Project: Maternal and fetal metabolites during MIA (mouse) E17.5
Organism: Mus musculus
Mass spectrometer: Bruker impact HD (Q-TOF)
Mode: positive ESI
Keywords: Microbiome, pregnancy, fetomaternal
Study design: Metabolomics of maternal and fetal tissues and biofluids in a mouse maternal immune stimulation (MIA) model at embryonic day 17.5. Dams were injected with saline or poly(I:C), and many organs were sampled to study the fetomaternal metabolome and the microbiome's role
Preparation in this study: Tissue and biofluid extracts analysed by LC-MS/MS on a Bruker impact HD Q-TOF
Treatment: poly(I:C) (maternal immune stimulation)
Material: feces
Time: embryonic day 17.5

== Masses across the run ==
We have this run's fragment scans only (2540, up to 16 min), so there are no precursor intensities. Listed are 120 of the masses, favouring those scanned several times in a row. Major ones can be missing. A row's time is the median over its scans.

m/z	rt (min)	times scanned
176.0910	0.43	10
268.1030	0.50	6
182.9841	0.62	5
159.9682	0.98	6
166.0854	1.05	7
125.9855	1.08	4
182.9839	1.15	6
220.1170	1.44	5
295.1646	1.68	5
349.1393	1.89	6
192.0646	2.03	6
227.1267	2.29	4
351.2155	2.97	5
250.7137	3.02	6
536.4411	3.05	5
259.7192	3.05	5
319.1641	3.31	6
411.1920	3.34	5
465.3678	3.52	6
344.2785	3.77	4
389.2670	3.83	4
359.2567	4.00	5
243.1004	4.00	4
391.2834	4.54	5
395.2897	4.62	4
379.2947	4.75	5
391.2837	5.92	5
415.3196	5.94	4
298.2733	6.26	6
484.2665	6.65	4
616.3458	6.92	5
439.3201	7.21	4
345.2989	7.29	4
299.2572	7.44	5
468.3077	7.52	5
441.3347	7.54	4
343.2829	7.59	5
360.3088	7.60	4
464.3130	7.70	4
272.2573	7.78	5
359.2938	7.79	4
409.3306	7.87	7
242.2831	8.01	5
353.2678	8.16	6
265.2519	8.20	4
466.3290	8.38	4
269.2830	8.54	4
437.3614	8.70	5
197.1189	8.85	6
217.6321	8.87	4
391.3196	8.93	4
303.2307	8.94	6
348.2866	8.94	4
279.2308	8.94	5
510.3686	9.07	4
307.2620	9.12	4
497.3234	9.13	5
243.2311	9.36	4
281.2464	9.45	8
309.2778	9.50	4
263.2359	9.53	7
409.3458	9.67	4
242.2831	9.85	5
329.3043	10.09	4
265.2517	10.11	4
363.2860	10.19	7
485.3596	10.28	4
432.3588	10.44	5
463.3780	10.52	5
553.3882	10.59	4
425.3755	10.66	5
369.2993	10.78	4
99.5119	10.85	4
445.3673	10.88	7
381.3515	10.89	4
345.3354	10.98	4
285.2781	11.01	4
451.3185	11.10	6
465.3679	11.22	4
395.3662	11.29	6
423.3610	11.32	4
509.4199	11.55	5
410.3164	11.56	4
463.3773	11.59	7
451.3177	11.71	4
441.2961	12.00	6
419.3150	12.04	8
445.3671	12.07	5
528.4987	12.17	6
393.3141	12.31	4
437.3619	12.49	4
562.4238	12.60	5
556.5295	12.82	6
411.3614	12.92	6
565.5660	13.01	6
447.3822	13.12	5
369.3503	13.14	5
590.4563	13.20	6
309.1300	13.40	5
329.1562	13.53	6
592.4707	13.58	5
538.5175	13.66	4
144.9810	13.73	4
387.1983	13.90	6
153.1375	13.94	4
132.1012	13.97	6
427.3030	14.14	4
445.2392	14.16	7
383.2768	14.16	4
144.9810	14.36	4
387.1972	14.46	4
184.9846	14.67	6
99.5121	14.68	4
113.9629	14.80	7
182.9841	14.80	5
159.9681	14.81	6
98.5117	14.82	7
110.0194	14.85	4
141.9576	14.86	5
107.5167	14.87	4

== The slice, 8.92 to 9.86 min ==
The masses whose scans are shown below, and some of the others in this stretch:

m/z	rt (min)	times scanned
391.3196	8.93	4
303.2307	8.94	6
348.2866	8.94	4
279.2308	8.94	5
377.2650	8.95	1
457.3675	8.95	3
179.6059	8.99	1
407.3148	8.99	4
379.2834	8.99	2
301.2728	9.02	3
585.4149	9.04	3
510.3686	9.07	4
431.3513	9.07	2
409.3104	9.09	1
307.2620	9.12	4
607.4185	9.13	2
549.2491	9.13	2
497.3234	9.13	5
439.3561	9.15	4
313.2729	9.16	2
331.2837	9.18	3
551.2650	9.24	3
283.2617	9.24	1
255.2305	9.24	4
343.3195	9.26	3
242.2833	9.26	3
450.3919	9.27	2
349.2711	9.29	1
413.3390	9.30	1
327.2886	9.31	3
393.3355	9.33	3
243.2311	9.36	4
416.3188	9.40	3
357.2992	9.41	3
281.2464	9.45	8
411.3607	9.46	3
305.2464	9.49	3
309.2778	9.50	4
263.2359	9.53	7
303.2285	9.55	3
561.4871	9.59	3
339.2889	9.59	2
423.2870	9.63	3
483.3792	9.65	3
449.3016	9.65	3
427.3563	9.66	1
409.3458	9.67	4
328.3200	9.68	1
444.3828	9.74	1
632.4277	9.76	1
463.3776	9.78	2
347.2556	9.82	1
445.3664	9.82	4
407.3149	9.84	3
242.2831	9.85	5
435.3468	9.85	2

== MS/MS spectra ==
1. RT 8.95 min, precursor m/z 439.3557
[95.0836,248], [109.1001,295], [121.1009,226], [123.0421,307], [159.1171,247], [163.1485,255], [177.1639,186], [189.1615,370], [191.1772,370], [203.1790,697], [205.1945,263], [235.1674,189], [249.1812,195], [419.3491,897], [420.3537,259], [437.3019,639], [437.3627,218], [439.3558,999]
Ion formula C30H47O2+; adduct and structure open. This scan alone may not settle the call.

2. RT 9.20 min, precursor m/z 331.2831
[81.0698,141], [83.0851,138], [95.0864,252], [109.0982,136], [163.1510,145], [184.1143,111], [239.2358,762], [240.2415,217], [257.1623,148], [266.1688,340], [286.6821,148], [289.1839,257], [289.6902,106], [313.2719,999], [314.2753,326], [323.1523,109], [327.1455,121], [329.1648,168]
Ion formula C19H39O4+; adduct and structure open. Some main peaks are unassigned, so the spectrum may be mixed.

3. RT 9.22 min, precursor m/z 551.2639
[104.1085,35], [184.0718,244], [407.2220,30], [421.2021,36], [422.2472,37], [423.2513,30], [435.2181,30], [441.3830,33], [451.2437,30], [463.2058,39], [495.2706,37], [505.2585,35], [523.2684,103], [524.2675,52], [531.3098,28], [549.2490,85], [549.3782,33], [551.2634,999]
Mass differences fit CO to 523.2684, CH2O2 to 505.2585. No confident formula. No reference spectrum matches.

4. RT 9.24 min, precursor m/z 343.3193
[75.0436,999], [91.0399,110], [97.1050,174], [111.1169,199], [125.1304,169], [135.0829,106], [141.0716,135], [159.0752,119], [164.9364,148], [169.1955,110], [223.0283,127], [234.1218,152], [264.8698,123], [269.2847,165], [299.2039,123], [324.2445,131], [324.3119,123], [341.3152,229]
A weak lead: MG O-18:1, C21H42O3, [M+H]+. Some main peaks are unassigned, so the spectrum may be mixed.

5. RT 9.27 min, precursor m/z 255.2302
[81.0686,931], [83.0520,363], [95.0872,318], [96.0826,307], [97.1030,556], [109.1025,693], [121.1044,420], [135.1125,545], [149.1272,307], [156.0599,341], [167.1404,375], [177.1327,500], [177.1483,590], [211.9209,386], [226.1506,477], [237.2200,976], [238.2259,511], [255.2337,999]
Tentative composition C16H31O2+. Some main peaks are unassigned, so the spectrum may be mixed.

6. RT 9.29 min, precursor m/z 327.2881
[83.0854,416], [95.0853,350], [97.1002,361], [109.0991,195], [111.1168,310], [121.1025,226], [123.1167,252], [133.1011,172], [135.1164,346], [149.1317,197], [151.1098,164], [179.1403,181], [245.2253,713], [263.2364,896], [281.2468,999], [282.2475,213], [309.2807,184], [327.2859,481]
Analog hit: FA 18:2 ethyl ester | [M+H]+ | delta +18.0106 | +H2O. That gives C20H39O3+. Probably water added: a hydrated form, or a less dehydrated ion of the same compound; the site is not known. The formula is firmer than the structure.
Fragment ions:
  83.0854: C6H11+
  95.0853: C7H11+
  97.1002: C7H13+
  111.1168: C8H15+
  123.1167: C9H15+
  133.1011: C10H13+
  135.1164: C10H15+
  149.1317: C11H17+
  151.1098: C10H15O+
  245.2253: C18H29+
  263.2364: C18H31O+
  281.2468: C18H33O2+ (C2H6O lost)
  327.2859: C20H39O3+ (precursor)

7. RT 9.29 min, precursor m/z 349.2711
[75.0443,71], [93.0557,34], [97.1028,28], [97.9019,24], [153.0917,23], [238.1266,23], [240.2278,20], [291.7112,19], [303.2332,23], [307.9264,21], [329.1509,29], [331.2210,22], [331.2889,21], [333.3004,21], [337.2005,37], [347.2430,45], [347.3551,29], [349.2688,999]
Ion formula C20H38NaO3+; adduct and structure open. This ion alone may not settle the call.

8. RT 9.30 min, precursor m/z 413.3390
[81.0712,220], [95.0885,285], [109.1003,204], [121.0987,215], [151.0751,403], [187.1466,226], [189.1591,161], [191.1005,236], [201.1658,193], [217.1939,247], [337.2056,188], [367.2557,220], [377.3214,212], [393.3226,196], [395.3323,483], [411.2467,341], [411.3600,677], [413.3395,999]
Tentative composition C28H45O2+.

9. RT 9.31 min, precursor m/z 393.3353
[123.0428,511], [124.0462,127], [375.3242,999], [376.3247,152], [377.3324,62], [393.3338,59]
Likely formula C25H44O3 ([M+H]+, ion C25H45O3+).
Fragment ions:
  123.0428: C7H7O2+
  375.3242: C25H43O2+ (H2O lost)
  393.3338: C25H45O3+ (precursor)

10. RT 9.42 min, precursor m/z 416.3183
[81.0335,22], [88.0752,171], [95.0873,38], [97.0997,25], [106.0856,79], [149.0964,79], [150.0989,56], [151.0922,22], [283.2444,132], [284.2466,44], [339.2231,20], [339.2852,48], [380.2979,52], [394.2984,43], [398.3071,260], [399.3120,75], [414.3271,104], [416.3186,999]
Ion formula C23H46NO3S+; adduct and structure open.
Fragment ions:
  81.0335: C5H5O+
  88.0752: C4H10NO+
  97.0997: C7H13+
  106.0856: C4H12NO2+
  283.2444: C18H35S+ (C5H11NO3 lost)
  339.2852: C21H39O3+ (C2H7NS lost)
  380.2979: C23H42NOS+ (2 H2O lost)
  398.3071: C23H44NO2S+ (H2O lost)
  416.3186: C23H46NO3S+ (precursor)

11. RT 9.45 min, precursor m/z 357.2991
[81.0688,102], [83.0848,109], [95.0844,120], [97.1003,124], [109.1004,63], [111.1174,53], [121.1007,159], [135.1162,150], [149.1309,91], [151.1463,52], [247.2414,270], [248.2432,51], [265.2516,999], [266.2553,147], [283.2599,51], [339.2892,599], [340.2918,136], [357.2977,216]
C21H40O4, seen as [M+H]+: MG 18:1. Double-bond position and branching are not determined.
Fragment ions:
  81.0688: C6H9+
  83.0848: C6H11+
  95.0844: C7H11+
  97.1003: C7H13+
  109.1004: C8H13+
  121.1007: C9H13+
  135.1162: C10H15+
  149.1309: C11H17+
  151.1463: C11H19+
  247.2414: C18H31+
  265.2516: C18H33O+ (C3H8O3 lost)
  283.2599: C18H35O2+ (C3H6O2 lost)
  339.2892: C21H39O3+ (H2O lost)
  357.2977: C21H41O4+ (precursor)

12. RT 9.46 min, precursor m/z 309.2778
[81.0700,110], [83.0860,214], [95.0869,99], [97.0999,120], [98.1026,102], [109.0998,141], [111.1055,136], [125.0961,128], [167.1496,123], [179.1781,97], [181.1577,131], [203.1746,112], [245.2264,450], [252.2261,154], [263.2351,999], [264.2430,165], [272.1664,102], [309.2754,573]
Likely the lipid FA 18:2 ethyl ester (C20H36O2, [M+H]+).
Fragment ions:
  81.0700: C6H9+
  83.0860: C6H11+
  97.0999: C7H13+
  109.0998: C8H13+
  125.0961: C8H13O+ (C12H24O lost)
  179.1781: C13H23+ (C7H14O2 lost)
  181.1577: C12H21O+ (C8H16O lost)
  245.2264: C18H29+
  263.2351: C18H31O+ (C2H6O lost)
  309.2754: C20H37O2+ (precursor)

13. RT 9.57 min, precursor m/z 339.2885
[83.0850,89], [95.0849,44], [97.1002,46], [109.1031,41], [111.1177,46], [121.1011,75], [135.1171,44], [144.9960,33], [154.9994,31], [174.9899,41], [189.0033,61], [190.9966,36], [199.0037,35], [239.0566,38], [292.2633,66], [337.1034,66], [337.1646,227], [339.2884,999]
Tentative composition C21H39O3+.

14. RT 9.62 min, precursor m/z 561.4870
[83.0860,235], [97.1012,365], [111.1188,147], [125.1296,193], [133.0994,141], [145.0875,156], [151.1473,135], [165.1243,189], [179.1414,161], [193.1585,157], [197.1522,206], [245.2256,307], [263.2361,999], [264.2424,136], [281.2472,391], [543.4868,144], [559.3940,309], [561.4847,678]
Ion formula C36H65O4+; adduct and structure open.
Fragment ions:
  83.0860: C6H11+
  97.1012: C7H13+
  133.0994: C10H13+
  151.1473: C11H19+
  179.1414: C12H19O+
  193.1585: C13H21O+
  197.1522: C12H21O2+
  245.2256: C18H29+
  263.2361: C18H31O+
  281.2472: C18H33O2+
  561.4847: C36H65O4+ (precursor)

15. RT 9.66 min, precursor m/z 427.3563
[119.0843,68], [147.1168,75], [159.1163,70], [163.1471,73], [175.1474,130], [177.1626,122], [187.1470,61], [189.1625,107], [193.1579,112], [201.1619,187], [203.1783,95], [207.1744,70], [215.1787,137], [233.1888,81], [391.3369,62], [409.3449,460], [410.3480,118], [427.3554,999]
Ion formula C29H47O2+; adduct and structure open.
Fragment ions:
  119.0843: C9H11+
  147.1168: C11H15+
  159.1163: C12H15+
  163.1471: C12H19+
  175.1474: C13H19+
  177.1626: C13H21+
  187.1470: C14H19+
  189.1625: C14H21+
  193.1579: C13H21O+
  201.1619: C15H21+
  203.1783: C15H23+
  207.1744: C14H23O+
  215.1787: C16H23+
  233.1888: C16H25O+ (C13H22O lost)
  409.3449: C29H45O+ (H2O lost)
  427.3554: C29H47O2+ (precursor)

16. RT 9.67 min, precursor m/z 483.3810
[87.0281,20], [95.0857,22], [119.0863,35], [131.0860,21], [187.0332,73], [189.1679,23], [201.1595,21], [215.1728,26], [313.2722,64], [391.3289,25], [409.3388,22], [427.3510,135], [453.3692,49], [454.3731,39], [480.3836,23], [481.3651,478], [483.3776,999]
Tentative composition C30H52NaO3+. This scan alone may not settle the call.

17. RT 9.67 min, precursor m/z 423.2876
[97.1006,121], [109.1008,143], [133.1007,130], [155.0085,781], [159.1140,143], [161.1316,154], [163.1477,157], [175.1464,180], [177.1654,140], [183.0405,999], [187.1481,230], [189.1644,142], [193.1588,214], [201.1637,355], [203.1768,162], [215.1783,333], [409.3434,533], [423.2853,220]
Fragments with one fitting formula: 163.1477 C12H19+, 161.1316 C12H17+, 133.1007 C10H13+, 109.1008 C8H13+, 97.1006 C7H13+. No confident formula. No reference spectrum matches.

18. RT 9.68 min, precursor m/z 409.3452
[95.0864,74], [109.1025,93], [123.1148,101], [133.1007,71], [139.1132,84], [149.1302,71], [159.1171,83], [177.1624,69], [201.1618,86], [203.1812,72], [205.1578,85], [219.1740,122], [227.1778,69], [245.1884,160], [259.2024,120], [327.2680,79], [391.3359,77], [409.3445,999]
Ion formula C29H45O+; adduct and structure open.
Fragment ions:
  133.1007: C10H13+
  177.1624: C13H21+
  201.1618: C15H21+
  205.1578: C14H21O+
  219.1740: C15H23O+ (C14H22 lost)
  227.1778: C17H23+ (C12H22O lost)
  245.1884: C17H25O+ (C12H20 lost)
  259.2024: C18H27O+ (C11H18 lost)
  327.2680: C23H35O+ (C6H10 lost)
  391.3359: C29H43+ (H2O lost)
  409.3445: C29H45O+ (precursor)

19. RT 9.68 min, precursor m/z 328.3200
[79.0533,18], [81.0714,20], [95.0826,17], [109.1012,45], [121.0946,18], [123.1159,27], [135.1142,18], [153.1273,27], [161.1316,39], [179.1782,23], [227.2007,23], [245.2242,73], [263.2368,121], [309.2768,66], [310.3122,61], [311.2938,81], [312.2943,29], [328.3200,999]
Ion formula C20H42NO2+; adduct and structure open.

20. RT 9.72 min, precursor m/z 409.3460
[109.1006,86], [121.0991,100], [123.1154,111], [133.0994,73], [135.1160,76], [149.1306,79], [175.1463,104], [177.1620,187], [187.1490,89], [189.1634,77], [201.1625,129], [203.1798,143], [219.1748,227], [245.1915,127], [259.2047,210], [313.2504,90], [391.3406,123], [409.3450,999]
Ion formula C29H45O+; adduct and structure open.
Fragment ions:
  109.1006: C8H13+
  123.1154: C9H15+
  133.0994: C10H13+
  135.1160: C10H15+
  149.1306: C11H17+
  175.1463: C13H19+
  177.1620: C13H21+
  189.1634: C14H21+
  201.1625: C15H21+
  259.2047: C18H27O+ (C11H18 lost)
  313.2504: C22H33O+ (C7H12 lost)
  409.3450: C29H45O+ (precursor)

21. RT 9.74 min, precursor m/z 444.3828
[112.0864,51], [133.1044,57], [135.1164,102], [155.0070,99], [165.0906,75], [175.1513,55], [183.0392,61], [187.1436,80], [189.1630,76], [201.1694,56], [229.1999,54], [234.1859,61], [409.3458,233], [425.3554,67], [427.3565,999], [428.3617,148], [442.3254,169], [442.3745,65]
Tentative composition C29H50NO2+.
Fragment ions:
  135.1164: C10H15+
  165.0906: C10H13O2+
  189.1630: C14H21+
  409.3458: C29H45O+ (H2O + NH3 lost)
  427.3565: C29H47O2+ (NH3 lost)

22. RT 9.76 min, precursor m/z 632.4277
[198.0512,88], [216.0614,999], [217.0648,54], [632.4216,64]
Candidate ion formulas, none certain: C32H62N3O7S+ 0.10. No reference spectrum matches.

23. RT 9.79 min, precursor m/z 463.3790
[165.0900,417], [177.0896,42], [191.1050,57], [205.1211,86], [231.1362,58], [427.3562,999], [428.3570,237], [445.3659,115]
Tentatively Cc1c(C)c2c(c(C)c1O)CCC(C)(CCCC(C)CCCC(C)(O)CCCC(C)(C)O)O2 or a related isomer (C29H50O4, [M+H]+).
Fragment ions:
  165.0900: C10H13O2+
  177.0896: C11H13O2+
  191.1050: C12H15O2+
  205.1211: C13H17O2+
  231.1362: C15H19O2+
  427.3562: C29H47O2+ (2 H2O lost)
  445.3659: C29H49O3+ (H2O lost)
Possible structures for C29H50O4 [M+H]+ (probability):
  Cc1c(C)c2c(c(C)c1O)CCC(C)(CCCC(C)CCCC(C)(O)CCCC(C)(C)O)O2 0.37
  CC1=C(C)C(=O)C(CCC(C)(O)CCCC(C)CCCC(C)CCCC(C)(C)O)=C(C)C1=O 0.10
  Cc1c(C)c2c(c(C)c1O)CCC(C)(CCCC(C)CC(O)CC(C)CCCC(C)(C)O)O2 0.09
  Cc1c(C)c2c(c(C)c1O)CC(O)C(C)(CCCC(C)CCCC(C)CCCC(C)CO)O2 (in silico) 0.04
  something else 0.40

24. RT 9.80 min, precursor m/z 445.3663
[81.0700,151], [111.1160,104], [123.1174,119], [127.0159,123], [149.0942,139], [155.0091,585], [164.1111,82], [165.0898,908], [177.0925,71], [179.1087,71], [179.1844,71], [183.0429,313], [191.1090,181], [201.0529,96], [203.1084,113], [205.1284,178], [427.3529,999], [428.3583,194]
Comes out with scan 23, and the two masses fit one molecule, C29H50O4, as [M+H]+ there and [M+H-H2O]+ here. So this ion is probably C29H49O3+.
Fragment ions:
  81.0700: C6H9+
  111.1160: C8H15+
  149.0942: C10H13O+
  165.0898: C10H13O2+
  427.3529: C29H47O2+ (H2O lost)

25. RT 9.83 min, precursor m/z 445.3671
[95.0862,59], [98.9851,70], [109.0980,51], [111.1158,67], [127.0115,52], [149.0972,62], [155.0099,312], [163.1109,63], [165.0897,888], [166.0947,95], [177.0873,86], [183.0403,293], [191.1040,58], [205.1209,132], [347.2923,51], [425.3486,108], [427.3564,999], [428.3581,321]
Elutes with scan 23, and together they fit one molecule, C29H50O4, as [M+H]+ there and [M+H-H2O]+ here. That would make the ion C29H49O3+.
Fragment ions:
  111.1158: C8H15+
  163.1109: C11H15O+
  165.0897: C10H13O2+
  205.1209: C13H17O2+
  347.2923: C23H39O2+ (C6H10O lost)
  427.3564: C29H47O2+ (H2O lost)

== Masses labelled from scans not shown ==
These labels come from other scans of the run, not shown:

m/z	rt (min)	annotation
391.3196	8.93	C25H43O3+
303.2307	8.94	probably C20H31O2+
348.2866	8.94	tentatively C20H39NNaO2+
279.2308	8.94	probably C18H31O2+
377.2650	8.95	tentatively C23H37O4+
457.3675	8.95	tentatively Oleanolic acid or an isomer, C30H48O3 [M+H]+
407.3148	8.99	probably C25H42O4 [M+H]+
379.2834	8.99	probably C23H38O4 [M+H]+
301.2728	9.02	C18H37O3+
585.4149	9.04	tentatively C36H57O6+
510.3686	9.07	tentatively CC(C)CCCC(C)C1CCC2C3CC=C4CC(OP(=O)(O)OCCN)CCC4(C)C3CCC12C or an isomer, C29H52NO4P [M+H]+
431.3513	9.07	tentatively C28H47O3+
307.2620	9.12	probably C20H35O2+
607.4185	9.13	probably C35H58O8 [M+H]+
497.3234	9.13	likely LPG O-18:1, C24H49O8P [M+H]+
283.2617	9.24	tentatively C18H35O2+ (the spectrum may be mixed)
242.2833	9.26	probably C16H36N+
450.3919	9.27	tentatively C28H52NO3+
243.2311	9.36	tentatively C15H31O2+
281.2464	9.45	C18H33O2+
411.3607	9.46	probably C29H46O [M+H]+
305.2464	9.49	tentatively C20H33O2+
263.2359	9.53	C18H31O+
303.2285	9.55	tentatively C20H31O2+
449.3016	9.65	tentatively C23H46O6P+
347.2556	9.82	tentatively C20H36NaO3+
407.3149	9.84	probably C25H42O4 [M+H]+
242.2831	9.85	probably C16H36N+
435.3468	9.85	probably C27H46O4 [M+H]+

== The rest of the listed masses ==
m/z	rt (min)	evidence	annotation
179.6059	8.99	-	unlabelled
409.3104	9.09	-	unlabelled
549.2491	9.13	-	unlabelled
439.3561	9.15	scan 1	probably C30H47O2+
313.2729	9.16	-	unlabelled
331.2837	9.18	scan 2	probably C19H39O4+ (the spectrum may be mixed)
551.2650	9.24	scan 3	unlabelled
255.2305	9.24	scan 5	tentatively C16H31O2+ (the spectrum may be mixed)
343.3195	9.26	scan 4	tentatively MG O-18:1, C21H42O3 [M+H]+ (the spectrum may be mixed)
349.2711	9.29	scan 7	probably C20H38NaO3+
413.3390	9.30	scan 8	tentatively C28H45O2+
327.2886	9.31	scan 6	C20H39O3+
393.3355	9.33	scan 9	probably C25H44O3 [M+H]+
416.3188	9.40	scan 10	C23H46NO3S+
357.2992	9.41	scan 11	putatively MG 18:1, C21H40O4 [M+H]+
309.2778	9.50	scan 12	likely FA 18:2 ethyl ester, C20H36O2 [M+H]+
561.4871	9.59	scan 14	C36H65O4+
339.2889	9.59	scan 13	tentatively C21H39O3+
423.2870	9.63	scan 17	unlabelled
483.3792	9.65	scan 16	tentatively C30H52NaO3+
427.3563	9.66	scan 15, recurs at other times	C29H47O2+ (perhaps background, or a peak's tail)
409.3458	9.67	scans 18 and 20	C29H45O+
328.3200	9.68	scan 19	probably C20H42NO2+
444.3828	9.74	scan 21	tentatively C29H50NO2+
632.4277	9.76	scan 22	unlabelled
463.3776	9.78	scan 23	tentatively Cc1c(C)c2c(c(C)c1O)CCC(C)(CCCC(C)CCCC(C)(O)CCCC(C)(C)O)O2 or an isomer, C29H50O4 [M+H]+
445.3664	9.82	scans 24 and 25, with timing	probably [M+H-H2O]+ of the molecule that gives 463.3776 (C29H50O4)

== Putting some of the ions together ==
- At 9.78 min, 2 masses probably come from one molecule, tentatively Cc1c(C)c2c(c(C)c1O)CCC(C)(CCCC(C)CCCC(C)(O)CCCC(C)(C)O)O2 or an isomer (C29H50O4): 463.3776 [M+H]+ and 445.3664 [M+H-H2O]+.